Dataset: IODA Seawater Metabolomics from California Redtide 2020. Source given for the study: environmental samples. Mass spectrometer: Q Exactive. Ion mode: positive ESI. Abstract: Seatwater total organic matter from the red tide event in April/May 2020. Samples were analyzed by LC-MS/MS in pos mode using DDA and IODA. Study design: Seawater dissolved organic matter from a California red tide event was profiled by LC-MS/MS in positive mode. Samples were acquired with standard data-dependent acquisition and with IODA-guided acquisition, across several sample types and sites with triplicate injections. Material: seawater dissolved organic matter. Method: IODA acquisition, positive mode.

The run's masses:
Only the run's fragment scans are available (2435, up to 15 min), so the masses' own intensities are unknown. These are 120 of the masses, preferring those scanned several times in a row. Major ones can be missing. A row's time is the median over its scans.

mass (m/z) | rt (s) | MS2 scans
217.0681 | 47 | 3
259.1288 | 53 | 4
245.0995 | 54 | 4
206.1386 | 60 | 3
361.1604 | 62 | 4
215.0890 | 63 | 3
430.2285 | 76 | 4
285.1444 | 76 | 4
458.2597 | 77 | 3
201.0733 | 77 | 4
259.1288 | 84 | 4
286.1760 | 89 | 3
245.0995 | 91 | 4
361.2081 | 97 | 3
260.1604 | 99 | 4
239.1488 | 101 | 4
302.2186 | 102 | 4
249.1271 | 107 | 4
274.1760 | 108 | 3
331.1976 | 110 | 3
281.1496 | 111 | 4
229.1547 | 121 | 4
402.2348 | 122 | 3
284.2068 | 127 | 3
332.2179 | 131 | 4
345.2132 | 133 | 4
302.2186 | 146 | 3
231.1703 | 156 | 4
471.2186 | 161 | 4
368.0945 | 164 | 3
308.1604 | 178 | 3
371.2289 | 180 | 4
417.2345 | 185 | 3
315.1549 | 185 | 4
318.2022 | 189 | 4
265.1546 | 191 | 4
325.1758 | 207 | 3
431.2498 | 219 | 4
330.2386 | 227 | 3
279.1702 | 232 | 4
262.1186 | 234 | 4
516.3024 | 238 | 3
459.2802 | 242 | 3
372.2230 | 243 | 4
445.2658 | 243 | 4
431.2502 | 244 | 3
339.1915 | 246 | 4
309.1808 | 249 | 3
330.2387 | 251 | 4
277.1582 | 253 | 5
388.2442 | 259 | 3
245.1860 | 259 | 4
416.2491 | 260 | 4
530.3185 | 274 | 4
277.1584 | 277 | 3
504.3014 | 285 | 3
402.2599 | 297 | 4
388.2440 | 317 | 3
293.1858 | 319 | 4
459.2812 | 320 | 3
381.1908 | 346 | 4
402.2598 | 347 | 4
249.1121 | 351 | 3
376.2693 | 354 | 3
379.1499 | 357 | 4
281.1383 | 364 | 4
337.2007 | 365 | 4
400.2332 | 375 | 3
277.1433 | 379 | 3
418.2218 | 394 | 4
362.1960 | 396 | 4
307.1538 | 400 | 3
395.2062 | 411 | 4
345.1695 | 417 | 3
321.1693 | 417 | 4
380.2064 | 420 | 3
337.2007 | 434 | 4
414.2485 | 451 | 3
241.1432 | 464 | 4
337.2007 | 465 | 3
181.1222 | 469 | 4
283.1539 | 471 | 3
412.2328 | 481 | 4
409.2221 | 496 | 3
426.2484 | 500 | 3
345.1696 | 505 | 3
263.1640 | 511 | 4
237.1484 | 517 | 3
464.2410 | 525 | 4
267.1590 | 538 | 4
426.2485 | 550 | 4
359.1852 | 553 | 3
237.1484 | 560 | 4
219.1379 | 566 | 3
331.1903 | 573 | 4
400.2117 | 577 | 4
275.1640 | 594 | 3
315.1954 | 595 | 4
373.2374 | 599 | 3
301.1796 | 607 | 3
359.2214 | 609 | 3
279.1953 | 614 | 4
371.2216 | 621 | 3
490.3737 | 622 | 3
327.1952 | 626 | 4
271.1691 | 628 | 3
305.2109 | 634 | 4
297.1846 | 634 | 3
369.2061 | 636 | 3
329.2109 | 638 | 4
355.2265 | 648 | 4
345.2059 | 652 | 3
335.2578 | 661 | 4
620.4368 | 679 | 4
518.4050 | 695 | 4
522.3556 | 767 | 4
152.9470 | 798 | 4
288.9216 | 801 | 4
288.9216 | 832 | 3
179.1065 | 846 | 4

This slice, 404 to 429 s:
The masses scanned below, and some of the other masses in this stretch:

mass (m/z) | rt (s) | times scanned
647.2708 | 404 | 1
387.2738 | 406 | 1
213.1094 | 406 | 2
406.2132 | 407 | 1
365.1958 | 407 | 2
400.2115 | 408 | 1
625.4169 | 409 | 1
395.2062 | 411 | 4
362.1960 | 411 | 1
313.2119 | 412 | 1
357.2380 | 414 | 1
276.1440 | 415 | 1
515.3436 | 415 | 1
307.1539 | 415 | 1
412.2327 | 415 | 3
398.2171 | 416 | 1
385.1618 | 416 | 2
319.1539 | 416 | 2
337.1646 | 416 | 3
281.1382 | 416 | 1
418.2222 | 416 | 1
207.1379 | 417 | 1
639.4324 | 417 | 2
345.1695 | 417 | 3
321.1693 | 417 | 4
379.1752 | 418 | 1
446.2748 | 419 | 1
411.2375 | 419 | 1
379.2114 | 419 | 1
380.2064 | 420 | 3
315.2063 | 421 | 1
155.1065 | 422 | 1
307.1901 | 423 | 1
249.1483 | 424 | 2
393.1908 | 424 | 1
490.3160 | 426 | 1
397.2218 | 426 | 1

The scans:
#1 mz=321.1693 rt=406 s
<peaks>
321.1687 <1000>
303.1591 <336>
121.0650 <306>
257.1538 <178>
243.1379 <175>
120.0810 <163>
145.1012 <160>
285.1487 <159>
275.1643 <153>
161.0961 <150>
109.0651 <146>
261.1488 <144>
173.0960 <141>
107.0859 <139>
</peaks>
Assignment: Level 4: C18H25O5+.
Peak assignments: 107.0859 C8H11+; 109.0651 C7H9O+; 121.0650 C8H9O+; 161.0961 C11H13O+; 173.0960 C12H13O+; 243.1379 C16H19O2+; 257.1538 C17H21O2+; 261.1488 C16H21O3+; 275.1643 C17H23O3+; 285.1487 C18H21O3+; 303.1591 C18H23O4+; 321.1687 C18H25O5+ (precursor)

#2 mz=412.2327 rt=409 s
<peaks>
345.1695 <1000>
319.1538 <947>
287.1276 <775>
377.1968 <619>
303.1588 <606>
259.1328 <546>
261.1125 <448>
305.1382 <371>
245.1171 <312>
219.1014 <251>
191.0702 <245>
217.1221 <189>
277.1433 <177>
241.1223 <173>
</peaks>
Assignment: C21H34NO7+; most likely C21H30O7 as [M+NH4]+. No structure assigned. Estimated probability 0.82.
Peak assignments: 191.0702 C11H11O3+; 217.1221 C14H17O2+; 219.1014 C13H15O3+; 277.1433 C16H21O4+; 303.1588 C18H23O4+; 319.1538 C18H23O5+; 345.1695 C20H25O5+; 377.1968 C21H29O6+

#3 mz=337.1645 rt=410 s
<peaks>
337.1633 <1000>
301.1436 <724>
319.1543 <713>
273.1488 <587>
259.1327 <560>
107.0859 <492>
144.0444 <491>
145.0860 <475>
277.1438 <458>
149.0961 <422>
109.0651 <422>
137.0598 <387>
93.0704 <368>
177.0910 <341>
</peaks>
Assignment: Ion formula C18H25O6+; adduct and structure open. Estimated probability 1.00.
Peak assignments: 93.0704 C7H9+; 107.0859 C8H11+; 109.0651 C7H9O+; 137.0598 C8H9O2+; 177.0910 C11H13O2+; 259.1327 C16H19O3+; 273.1488 C17H21O3+; 277.1438 C16H21O4+; 301.1436 C18H21O4+; 319.1543 C18H23O5+; 337.1633 C18H25O6+ (precursor)

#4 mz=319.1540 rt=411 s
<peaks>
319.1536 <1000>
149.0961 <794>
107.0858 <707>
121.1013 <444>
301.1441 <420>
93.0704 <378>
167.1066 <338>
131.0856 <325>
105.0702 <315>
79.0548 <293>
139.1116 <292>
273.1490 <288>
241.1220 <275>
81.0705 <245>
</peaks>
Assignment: Ion formula C18H23O5+; adduct and structure open. Estimated probability 0.99.
Peak assignments: 79.0548 C6H7+; 81.0705 C6H9+; 93.0704 C7H9+; 105.0702 C8H9+; 107.0858 C8H11+; 139.1116 C9H15O+; 167.1066 C10H15O2+; 241.1220 C16H17O2+; 273.1490 C17H21O3+; 301.1441 C18H21O4+; 319.1536 C18H23O5+ (precursor)

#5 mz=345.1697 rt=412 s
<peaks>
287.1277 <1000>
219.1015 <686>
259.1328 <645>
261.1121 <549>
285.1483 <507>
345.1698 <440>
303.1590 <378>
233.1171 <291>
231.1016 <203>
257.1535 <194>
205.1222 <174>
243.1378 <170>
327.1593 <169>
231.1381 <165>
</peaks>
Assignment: Ion formula C20H25O5+; adduct and structure open. Estimated probability 1.00.
Peak assignments: 205.1222 C13H17O2+; 219.1015 C13H15O3+; 231.1016 C14H15O3+; 231.1381 C15H19O2+; 233.1171 C14H17O3+; 243.1378 C16H19O2+; 257.1535 C17H21O2+; 259.1328 C16H19O3+; 261.1121 C15H17O4+; 285.1483 C18H21O3+; 287.1277 C17H19O4+; 303.1590 C18H23O4+; 327.1593 C20H23O4+; 345.1698 C20H25O5+ (precursor)

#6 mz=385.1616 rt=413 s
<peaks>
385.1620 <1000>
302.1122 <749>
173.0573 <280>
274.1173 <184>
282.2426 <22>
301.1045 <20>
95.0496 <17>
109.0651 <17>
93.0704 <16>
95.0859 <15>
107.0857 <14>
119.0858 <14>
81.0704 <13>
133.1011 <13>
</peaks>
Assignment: Tentative composition C20H26NaO6+. Estimated probability 0.73.
Peak assignments: 173.0573 C9H10NaO2+; 274.1173 C14H19NaO4+•; 302.1122 C15H19NaO5+•; 385.1620 C20H26NaO6+ (precursor)

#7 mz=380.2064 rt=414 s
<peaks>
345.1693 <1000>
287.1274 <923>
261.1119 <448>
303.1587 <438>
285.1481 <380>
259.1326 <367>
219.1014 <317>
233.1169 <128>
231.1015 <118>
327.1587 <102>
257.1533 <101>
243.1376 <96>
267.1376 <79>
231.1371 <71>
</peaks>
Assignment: C20H30NO6+; most likely C20H26O6 as [M+NH4]+. No structure assigned. Estimated probability 0.99.
Peak assignments: 219.1014 C13H15O3+; 231.1015 C14H15O3+; 231.1371 C15H19O2+; 233.1169 C14H17O3+; 243.1376 C16H19O2+; 257.1533 C17H21O2+; 259.1326 C16H19O3+; 261.1119 C15H17O4+; 267.1376 C18H19O2+; 285.1481 C18H21O3+; 287.1274 C17H19O4+; 303.1587 C18H23O4+; 327.1587 C20H23O4+; 345.1693 C20H25O5+

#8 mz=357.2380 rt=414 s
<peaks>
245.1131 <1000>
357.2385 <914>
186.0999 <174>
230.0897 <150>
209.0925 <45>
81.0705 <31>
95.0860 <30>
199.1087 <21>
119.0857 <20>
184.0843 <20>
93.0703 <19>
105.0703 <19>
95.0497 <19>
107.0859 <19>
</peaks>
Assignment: Tentative composition C18H33N2O5+. This ion alone may not settle the call. Estimated probability 0.65.
Peak assignments: 230.0897 C9H14N2O5+•; 245.1131 C10H17N2O5+; 357.2385 C18H33N2O5+ (precursor)

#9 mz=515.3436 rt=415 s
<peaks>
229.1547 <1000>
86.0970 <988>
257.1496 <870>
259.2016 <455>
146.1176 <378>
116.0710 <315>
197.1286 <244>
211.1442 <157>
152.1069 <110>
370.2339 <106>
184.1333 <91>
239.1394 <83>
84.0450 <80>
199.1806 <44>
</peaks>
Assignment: C25H47N4O7+; most likely C25H46N4O7 as [M+H]+. No structure assigned. Estimated probability 0.97.
Peak assignments: 84.0450 C4H6NO+; 86.0970 C5H12N+; 116.0710 C5H10NO2+; 146.1176 C7H16NO2+; 152.1069 C9H14NO+; 184.1333 C10H18NO2+; 197.1286 C10H17N2O2+; 199.1806 C11H23N2O+; 211.1442 C11H19N2O2+; 229.1547 C11H21N2O3+; 239.1394 C12H19N2O3+; 257.1496 C12H21N2O4+; 259.2016 C13H27N2O3+; 370.2339 C18H32N3O5+

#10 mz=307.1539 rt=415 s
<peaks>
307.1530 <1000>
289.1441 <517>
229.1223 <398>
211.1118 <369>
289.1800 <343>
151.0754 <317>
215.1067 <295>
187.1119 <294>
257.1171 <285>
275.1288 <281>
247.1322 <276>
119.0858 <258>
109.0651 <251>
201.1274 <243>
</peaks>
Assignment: Ion formula C17H23O5+; adduct and structure open. Estimated probability 1.00.
Candidates for C17H22O5 [M+H]+, with the chance of each: Tenulin, CC1CC2OC(=O)C3(C)C2C(OC3(C)O)C2(C)C(=O)C=CC12, p=0.12; other, p=0.88
Peak assignments: 109.0651 C7H9O+; 119.0858 C9H11+; 151.0754 C9H11O2+; 187.1119 C13H15O+; 201.1274 C14H17O+; 211.1118 C15H15O+; 215.1067 C14H15O2+; 229.1223 C15H17O2+; 247.1322 C15H19O3+; 257.1171 C16H17O3+; 275.1288 C16H19O4+; 289.1441 C17H21O4+; 307.1530 C17H23O5+ (precursor)

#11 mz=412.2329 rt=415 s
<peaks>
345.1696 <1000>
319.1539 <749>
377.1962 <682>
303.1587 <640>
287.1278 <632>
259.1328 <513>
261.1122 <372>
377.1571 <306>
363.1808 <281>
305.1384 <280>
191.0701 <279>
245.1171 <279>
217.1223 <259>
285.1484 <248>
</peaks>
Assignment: C21H34NO7+; most likely C21H30O7 as [M+NH4]+. No structure assigned. Estimated probability 0.94.
Peak assignments: 191.0701 C11H11O3+; 217.1223 C14H17O2+; 285.1484 C18H21O3+; 303.1587 C18H23O4+; 319.1539 C18H23O5+; 345.1696 C20H25O5+; 363.1808 C20H27O6+; 377.1962 C21H29O6+

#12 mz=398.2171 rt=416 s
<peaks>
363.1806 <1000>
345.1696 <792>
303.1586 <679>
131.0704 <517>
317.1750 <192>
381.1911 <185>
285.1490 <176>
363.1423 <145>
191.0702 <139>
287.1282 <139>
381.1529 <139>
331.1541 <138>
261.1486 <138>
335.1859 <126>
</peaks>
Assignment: C20H32NO7+; most likely C20H28O7 as [M+NH4]+. No structure assigned. Estimated probability 0.96.
Peak assignments: 131.0704 C6H11O3+; 191.0702 C11H11O3+; 261.1486 C16H21O3+; 285.1490 C18H21O3+; 287.1282 C17H19O4+; 303.1586 C18H23O4+; 317.1750 C19H25O4+; 331.1541 C19H23O5+; 335.1859 C19H27O5+; 345.1696 C20H25O5+; 363.1806 C20H27O6+; 381.1911 C20H29O7+

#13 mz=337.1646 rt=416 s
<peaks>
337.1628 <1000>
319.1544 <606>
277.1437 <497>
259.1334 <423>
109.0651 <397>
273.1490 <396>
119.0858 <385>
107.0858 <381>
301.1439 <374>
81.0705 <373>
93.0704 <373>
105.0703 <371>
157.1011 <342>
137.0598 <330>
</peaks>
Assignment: Ion formula C18H25O6+; adduct and structure open. Estimated probability 1.00.
Peak assignments: 81.0705 C6H9+; 93.0704 C7H9+; 105.0703 C8H9+; 107.0858 C8H11+; 109.0651 C7H9O+; 119.0858 C9H11+; 137.0598 C8H9O2+; 157.1011 C12H13+; 259.1334 C16H19O3+; 273.1490 C17H21O3+; 277.1437 C16H21O4+; 301.1439 C18H21O4+; 319.1544 C18H23O5+; 337.1628 C18H25O6+ (precursor)

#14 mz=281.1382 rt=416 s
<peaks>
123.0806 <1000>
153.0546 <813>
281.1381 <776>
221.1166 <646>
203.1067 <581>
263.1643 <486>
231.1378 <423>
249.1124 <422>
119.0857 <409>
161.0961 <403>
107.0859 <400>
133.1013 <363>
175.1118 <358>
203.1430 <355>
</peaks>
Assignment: Ion formula C15H21O5+; adduct and structure open. Estimated probability 1.00.
Peak assignments: 107.0859 C8H11+; 119.0857 C9H11+; 123.0806 C8H11O+; 153.0546 C8H9O3+; 161.0961 C11H13O+; 175.1118 C12H15O+; 203.1067 C13H15O2+; 203.1430 C14H19O+; 221.1166 C13H17O3+; 249.1124 C14H17O4+; 281.1381 C15H21O5+ (precursor)

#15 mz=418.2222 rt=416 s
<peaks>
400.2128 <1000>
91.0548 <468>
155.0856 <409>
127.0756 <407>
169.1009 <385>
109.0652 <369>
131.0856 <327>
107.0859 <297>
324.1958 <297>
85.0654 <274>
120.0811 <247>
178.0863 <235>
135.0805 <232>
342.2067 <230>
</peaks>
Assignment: Ion formula C23H32NO6+; adduct and structure open. Estimated probability 0.99.
Peak assignments: 85.0654 C5H9O+; 91.0548 C7H7+; 107.0859 C8H11+; 109.0652 C7H9O+; 120.0811 C8H10N+; 127.0756 C7H11O2+; 155.0856 C12H11+; 169.1009 C13H13+; 178.0863 C10H12NO2+; 324.1958 C21H26NO2+; 342.2067 C21H28NO3+; 400.2128 C23H30NO5+

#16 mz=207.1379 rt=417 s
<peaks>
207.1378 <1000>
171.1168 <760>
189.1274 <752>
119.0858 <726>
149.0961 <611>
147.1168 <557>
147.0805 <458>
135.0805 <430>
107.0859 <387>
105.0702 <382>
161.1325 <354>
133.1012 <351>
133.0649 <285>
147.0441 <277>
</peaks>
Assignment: Ion formula C13H19O2+; adduct and structure open. Estimated probability 1.00.
Peak assignments: 105.0702 C8H9+; 107.0859 C8H11+; 119.0858 C9H11+; 133.0649 C9H9O+; 147.0805 C10H11O+; 147.1168 C11H15+; 161.1325 C12H17+; 171.1168 C13H15+; 189.1274 C13H17O+; 207.1378 C13H19O2+ (precursor)

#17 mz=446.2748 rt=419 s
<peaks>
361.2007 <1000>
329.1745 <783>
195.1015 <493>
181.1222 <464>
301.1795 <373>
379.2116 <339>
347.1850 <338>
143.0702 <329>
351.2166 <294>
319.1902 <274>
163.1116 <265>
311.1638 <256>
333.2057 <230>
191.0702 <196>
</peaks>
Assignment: C22H40NO8+; most likely C22H36O8 as [M+NH4]+. No structure assigned. Estimated probability 0.93.
Peak assignments: 143.0702 C7H11O3+; 163.1116 C11H15O+; 181.1222 C11H17O2+; 191.0702 C11H11O3+; 195.1015 C11H15O3+; 301.1795 C19H25O3+; 319.1902 C19H27O4+; 329.1745 C20H25O4+; 333.2057 C20H29O4+; 347.1850 C20H27O5+; 351.2166 C20H31O5+; 361.2007 C21H29O5+; 379.2116 C21H31O6+

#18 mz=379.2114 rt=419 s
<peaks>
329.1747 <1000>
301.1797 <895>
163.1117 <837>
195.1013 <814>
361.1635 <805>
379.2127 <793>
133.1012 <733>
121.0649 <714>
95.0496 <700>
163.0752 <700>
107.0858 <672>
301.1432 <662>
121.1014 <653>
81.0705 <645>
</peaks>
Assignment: Ion formula C21H31O6+; adduct and structure open. Estimated probability 1.00.
Peak assignments: 81.0705 C6H9+; 95.0496 C6H7O+; 107.0858 C8H11+; 121.0649 C8H9O+; 163.0752 C10H11O2+; 163.1117 C11H15O+; 195.1013 C11H15O3+; 301.1432 C18H21O4+; 301.1797 C19H25O3+; 329.1747 C20H25O4+; 379.2127 C21H31O6+ (precursor)

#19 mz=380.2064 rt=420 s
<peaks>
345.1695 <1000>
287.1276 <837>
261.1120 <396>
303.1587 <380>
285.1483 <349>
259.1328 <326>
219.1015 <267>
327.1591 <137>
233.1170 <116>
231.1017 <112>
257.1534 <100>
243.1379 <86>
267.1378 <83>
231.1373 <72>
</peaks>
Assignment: C20H30NO6+; most likely C20H26O6 as [M+NH4]+. No structure assigned. Estimated probability 0.99.
Peak assignments: 219.1015 C13H15O3+; 231.1017 C14H15O3+; 231.1373 C15H19O2+; 233.1170 C14H17O3+; 243.1379 C16H19O2+; 257.1534 C17H21O2+; 259.1328 C16H19O3+; 261.1120 C15H17O4+; 267.1378 C18H19O2+; 285.1483 C18H21O3+; 287.1276 C17H19O4+; 303.1587 C18H23O4+; 327.1591 C20H23O4+; 345.1695 C20H25O5+

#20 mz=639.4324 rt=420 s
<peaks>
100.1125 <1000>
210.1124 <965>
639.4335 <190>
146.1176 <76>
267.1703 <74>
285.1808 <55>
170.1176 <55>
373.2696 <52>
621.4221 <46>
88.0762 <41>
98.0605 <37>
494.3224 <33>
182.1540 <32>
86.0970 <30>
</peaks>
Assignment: C33H59N4O8+; most likely C33H58N4O8 as [M+H]+. No structure assigned. Estimated probability 0.84.
Candidates for C33H58N4O8 [M+H]+, with the chance of each: Sporidesmolide-I, CC(C)CC1N=C(O)C(C(C)C)N=C(O)C(C(C)C)OC(=O)C(CC(C)C)N(C)C(=O)C(C(C)C)N=C(O)C(C(C)C)OC1=O, p=0.09; CC(C)CC1NC(=O)C(C(C)C)NC(=O)CC(C)COC(=O)C(CC(C)C)N(C)C(=O)C(C(C)C)NC(=O)C(C(C)C)OC1=O, p=0.07; other, p=0.84
Peak assignments: 88.0762 C4H10NO+; 100.1125 C6H14N+; 146.1176 C7H16NO2+; 170.1176 C9H16NO2+; 210.1124 C11H16NO3+; 267.1703 C14H23N2O3+; 285.1808 C14H25N2O4+; 373.2696 C19H37N2O5+; 621.4221 C33H57N4O7+; 639.4335 C33H59N4O8+ (precursor)

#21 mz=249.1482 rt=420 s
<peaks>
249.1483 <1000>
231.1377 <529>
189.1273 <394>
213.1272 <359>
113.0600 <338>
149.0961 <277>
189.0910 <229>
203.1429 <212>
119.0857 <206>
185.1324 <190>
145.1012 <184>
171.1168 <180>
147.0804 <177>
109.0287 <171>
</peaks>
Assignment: C15H21O3+; most likely C15H20O3 as [M+H]+. No structure assigned. Estimated probability 0.73.
Peak assignments: 109.0287 C6H5O2+; 113.0600 C6H9O2+; 119.0857 C9H11+; 147.0804 C10H11O+; 171.1168 C13H15+; 185.1324 C14H17+; 189.0910 C12H13O2+; 189.1273 C13H17O+; 203.1429 C14H19O+; 213.1272 C15H17O+; 231.1377 C15H19O2+; 249.1483 C15H21O3+ (precursor)

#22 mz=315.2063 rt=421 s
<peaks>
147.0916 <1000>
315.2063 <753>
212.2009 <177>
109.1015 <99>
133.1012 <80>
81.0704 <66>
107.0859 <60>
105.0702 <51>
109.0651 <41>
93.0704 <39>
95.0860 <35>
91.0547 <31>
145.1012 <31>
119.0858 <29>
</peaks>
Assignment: Tentative composition C19H27N2O2+. Estimated probability 0.64.
Peak assignments: 81.0704 C6H9+; 105.0702 C8H9+; 107.0859 C8H11+; 109.0651 C7H9O+; 109.1015 C8H13+; 147.0916 C9H11N2+; 315.2063 C19H27N2O2+ (precursor)

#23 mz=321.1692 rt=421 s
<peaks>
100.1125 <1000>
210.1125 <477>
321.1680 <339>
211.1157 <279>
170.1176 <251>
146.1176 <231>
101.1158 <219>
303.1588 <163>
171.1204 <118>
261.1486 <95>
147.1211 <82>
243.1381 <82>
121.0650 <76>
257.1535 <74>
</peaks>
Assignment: Tentative composition C18H25O5+. A better scan would help confirm this. Some main peaks are unassigned, so the spectrum may be mixed.

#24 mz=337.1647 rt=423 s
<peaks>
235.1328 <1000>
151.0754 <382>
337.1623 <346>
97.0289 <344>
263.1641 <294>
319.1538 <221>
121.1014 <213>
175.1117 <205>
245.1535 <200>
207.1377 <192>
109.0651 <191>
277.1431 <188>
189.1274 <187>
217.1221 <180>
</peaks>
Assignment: Ion formula C18H25O6+; adduct and structure open. Estimated probability 1.00.
Peak assignments: 97.0289 C5H5O2+; 109.0651 C7H9O+; 151.0754 C9H11O2+; 175.1117 C12H15O+; 189.1274 C13H17O+; 207.1377 C13H19O2+; 217.1221 C14H17O2+; 235.1328 C14H19O3+; 245.1535 C16H21O2+; 263.1641 C16H23O3+; 277.1431 C16H21O4+; 319.1538 C18H23O5+; 337.1623 C18H25O6+ (precursor)

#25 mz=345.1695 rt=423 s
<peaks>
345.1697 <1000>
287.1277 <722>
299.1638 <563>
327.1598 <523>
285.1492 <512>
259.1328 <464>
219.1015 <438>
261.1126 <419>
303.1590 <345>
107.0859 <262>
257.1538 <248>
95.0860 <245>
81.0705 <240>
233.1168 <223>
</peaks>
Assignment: Comes out with scan 7, and together they fit one molecule, C20H26O6, as [M+NH4]+ there and [M+H-H2O]+ here. The ion is then C20H25O5+.
Peak assignments: 81.0705 C6H9+; 95.0860 C7H11+; 107.0859 C8H11+; 219.1015 C13H15O3+; 233.1168 C14H17O3+; 257.1538 C17H21O2+; 259.1328 C16H19O3+; 261.1126 C15H17O4+; 285.1492 C18H21O3+; 287.1277 C17H19O4+; 299.1638 C19H23O3+; 303.1590 C18H23O4+; 327.1598 C20H23O4+; 345.1697 C20H25O5+ (precursor)

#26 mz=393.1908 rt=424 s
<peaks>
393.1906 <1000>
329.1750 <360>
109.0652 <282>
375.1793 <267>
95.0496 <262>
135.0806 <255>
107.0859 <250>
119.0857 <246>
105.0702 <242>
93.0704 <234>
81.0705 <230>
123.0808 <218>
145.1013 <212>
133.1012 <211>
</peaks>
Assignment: C21H29O7+; most likely C21H28O7 as [M+H]+. No structure assigned. Estimated probability 0.87.
Peak assignments: 81.0705 C6H9+; 93.0704 C7H9+; 95.0496 C6H7O+; 105.0702 C8H9+; 107.0859 C8H11+; 109.0652 C7H9O+; 119.0857 C9H11+; 123.0808 C8H11O+; 329.1750 C20H25O4+; 393.1906 C21H29O7+ (precursor)

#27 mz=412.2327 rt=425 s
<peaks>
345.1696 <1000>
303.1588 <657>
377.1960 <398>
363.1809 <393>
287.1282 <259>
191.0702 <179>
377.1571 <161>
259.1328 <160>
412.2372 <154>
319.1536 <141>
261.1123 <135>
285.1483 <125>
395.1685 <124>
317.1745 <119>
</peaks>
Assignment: C21H34NO7+; most likely C21H30O7 as [M+NH4]+. No structure assigned. Estimated probability 0.94.
Peak assignments: 191.0702 C11H11O3+; 285.1483 C18H21O3+; 303.1588 C18H23O4+; 317.1745 C19H25O4+; 319.1536 C18H23O5+; 345.1696 C20H25O5+; 363.1809 C20H27O6+; 377.1960 C21H29O6+; 412.2372 C21H34NO7+ (precursor)

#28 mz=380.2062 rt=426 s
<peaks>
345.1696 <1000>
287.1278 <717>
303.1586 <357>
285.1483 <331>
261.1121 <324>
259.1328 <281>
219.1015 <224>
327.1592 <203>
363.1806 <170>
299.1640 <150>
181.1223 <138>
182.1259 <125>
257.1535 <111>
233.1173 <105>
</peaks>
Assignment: C20H30NO6+; most likely C20H26O6 as [M+NH4]+. No structure assigned. Estimated probability 0.97.
Peak assignments: 181.1223 C11H17O2+; 219.1015 C13H15O3+; 233.1173 C14H17O3+; 257.1535 C17H21O2+; 259.1328 C16H19O3+; 261.1121 C15H17O4+; 285.1483 C18H21O3+; 287.1278 C17H19O4+; 299.1640 C19H23O3+; 303.1586 C18H23O4+; 327.1592 C20H23O4+; 345.1696 C20H25O5+; 363.1806 C20H27O6+

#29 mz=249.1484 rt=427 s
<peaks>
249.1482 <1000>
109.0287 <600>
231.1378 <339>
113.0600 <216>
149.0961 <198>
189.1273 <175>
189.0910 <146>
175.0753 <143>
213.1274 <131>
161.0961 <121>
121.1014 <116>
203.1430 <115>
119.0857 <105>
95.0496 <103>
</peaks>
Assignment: C15H21O3+; most likely C15H20O3 as [M+H]+. No structure assigned. Estimated probability 0.83.
Peak assignments: 95.0496 C6H7O+; 109.0287 C6H5O2+; 113.0600 C6H9O2+; 119.0857 C9H11+; 161.0961 C11H13O+; 175.0753 C11H11O2+; 189.0910 C12H13O2+; 189.1273 C13H17O+; 203.1430 C14H19O+; 213.1274 C15H17O+; 231.1378 C15H19O2+; 249.1482 C15H21O3+ (precursor)

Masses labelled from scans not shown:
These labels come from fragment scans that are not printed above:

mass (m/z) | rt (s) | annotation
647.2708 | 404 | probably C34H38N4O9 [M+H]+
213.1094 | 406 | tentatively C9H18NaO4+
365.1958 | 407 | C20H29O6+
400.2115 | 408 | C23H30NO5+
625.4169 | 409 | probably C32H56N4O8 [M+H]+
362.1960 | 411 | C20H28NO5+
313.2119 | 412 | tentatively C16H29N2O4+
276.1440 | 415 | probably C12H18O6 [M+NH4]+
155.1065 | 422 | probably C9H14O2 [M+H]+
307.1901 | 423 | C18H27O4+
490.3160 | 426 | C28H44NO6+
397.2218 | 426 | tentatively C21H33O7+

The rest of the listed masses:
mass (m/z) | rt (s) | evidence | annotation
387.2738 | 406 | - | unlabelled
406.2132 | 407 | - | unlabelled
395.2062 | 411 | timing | probably [M+H]+ of the molecule that gives 412.2327 (C21H30O7)
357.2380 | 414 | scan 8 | tentatively C18H33N2O5+
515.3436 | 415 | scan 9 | probably C25H46N4O7 [M+H]+
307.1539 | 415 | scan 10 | C17H23O5+
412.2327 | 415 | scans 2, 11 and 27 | probably C21H30O7 [M+NH4]+
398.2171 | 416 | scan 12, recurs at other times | probably C20H28O7 [M+NH4]+ (perhaps background, or a peak's tail)
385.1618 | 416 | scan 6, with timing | probably [M+Na]+ of the molecule that gives 380.2064 (C20H26O6)
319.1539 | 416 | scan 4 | C18H23O5+
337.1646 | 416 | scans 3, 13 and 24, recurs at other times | C18H25O6+ (perhaps background, or a peak's tail)
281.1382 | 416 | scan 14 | C15H21O5+
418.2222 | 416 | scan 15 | C23H32NO6+
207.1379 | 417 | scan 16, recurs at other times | C13H19O2+ (perhaps background, or a peak's tail)
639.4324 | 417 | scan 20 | probably C33H58N4O8 [M+H]+
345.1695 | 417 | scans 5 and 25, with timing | probably [M+H-H2O]+ of the molecule that gives 380.2064 (C20H26O6)
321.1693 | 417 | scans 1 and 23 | C18H25O5+
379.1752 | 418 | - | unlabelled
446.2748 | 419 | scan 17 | probably C22H36O8 [M+NH4]+
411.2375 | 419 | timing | probably [M+H-H2O]+ of the molecule that gives 446.2748 (C22H36O8)
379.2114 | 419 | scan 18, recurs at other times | C21H31O6+ (perhaps background, or a peak's tail)
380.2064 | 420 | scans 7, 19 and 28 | probably C20H26O6 [M+NH4]+
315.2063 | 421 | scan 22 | tentatively C19H27N2O2+
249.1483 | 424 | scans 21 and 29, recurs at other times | probably C15H20O3 [M+H]+ (perhaps background, or a peak's tail)
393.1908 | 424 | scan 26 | probably C21H28O7 [M+H]+

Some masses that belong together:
- At 415 s, 2 masses probably come from one molecule, C21H30O7: 412.2327 [M+NH4]+ and 395.2062 [M+H]+.
- At 419 s, 2 masses probably come from one molecule, C22H36O8: 446.2748 [M+NH4]+ and 411.2375 [M+H-H2O]+.
- At 420 s, 3 masses probably come from one molecule, C20H26O6: 380.2064 [M+NH4]+, 385.1618 [M+Na]+ and 345.1695 [M+H-H2O]+.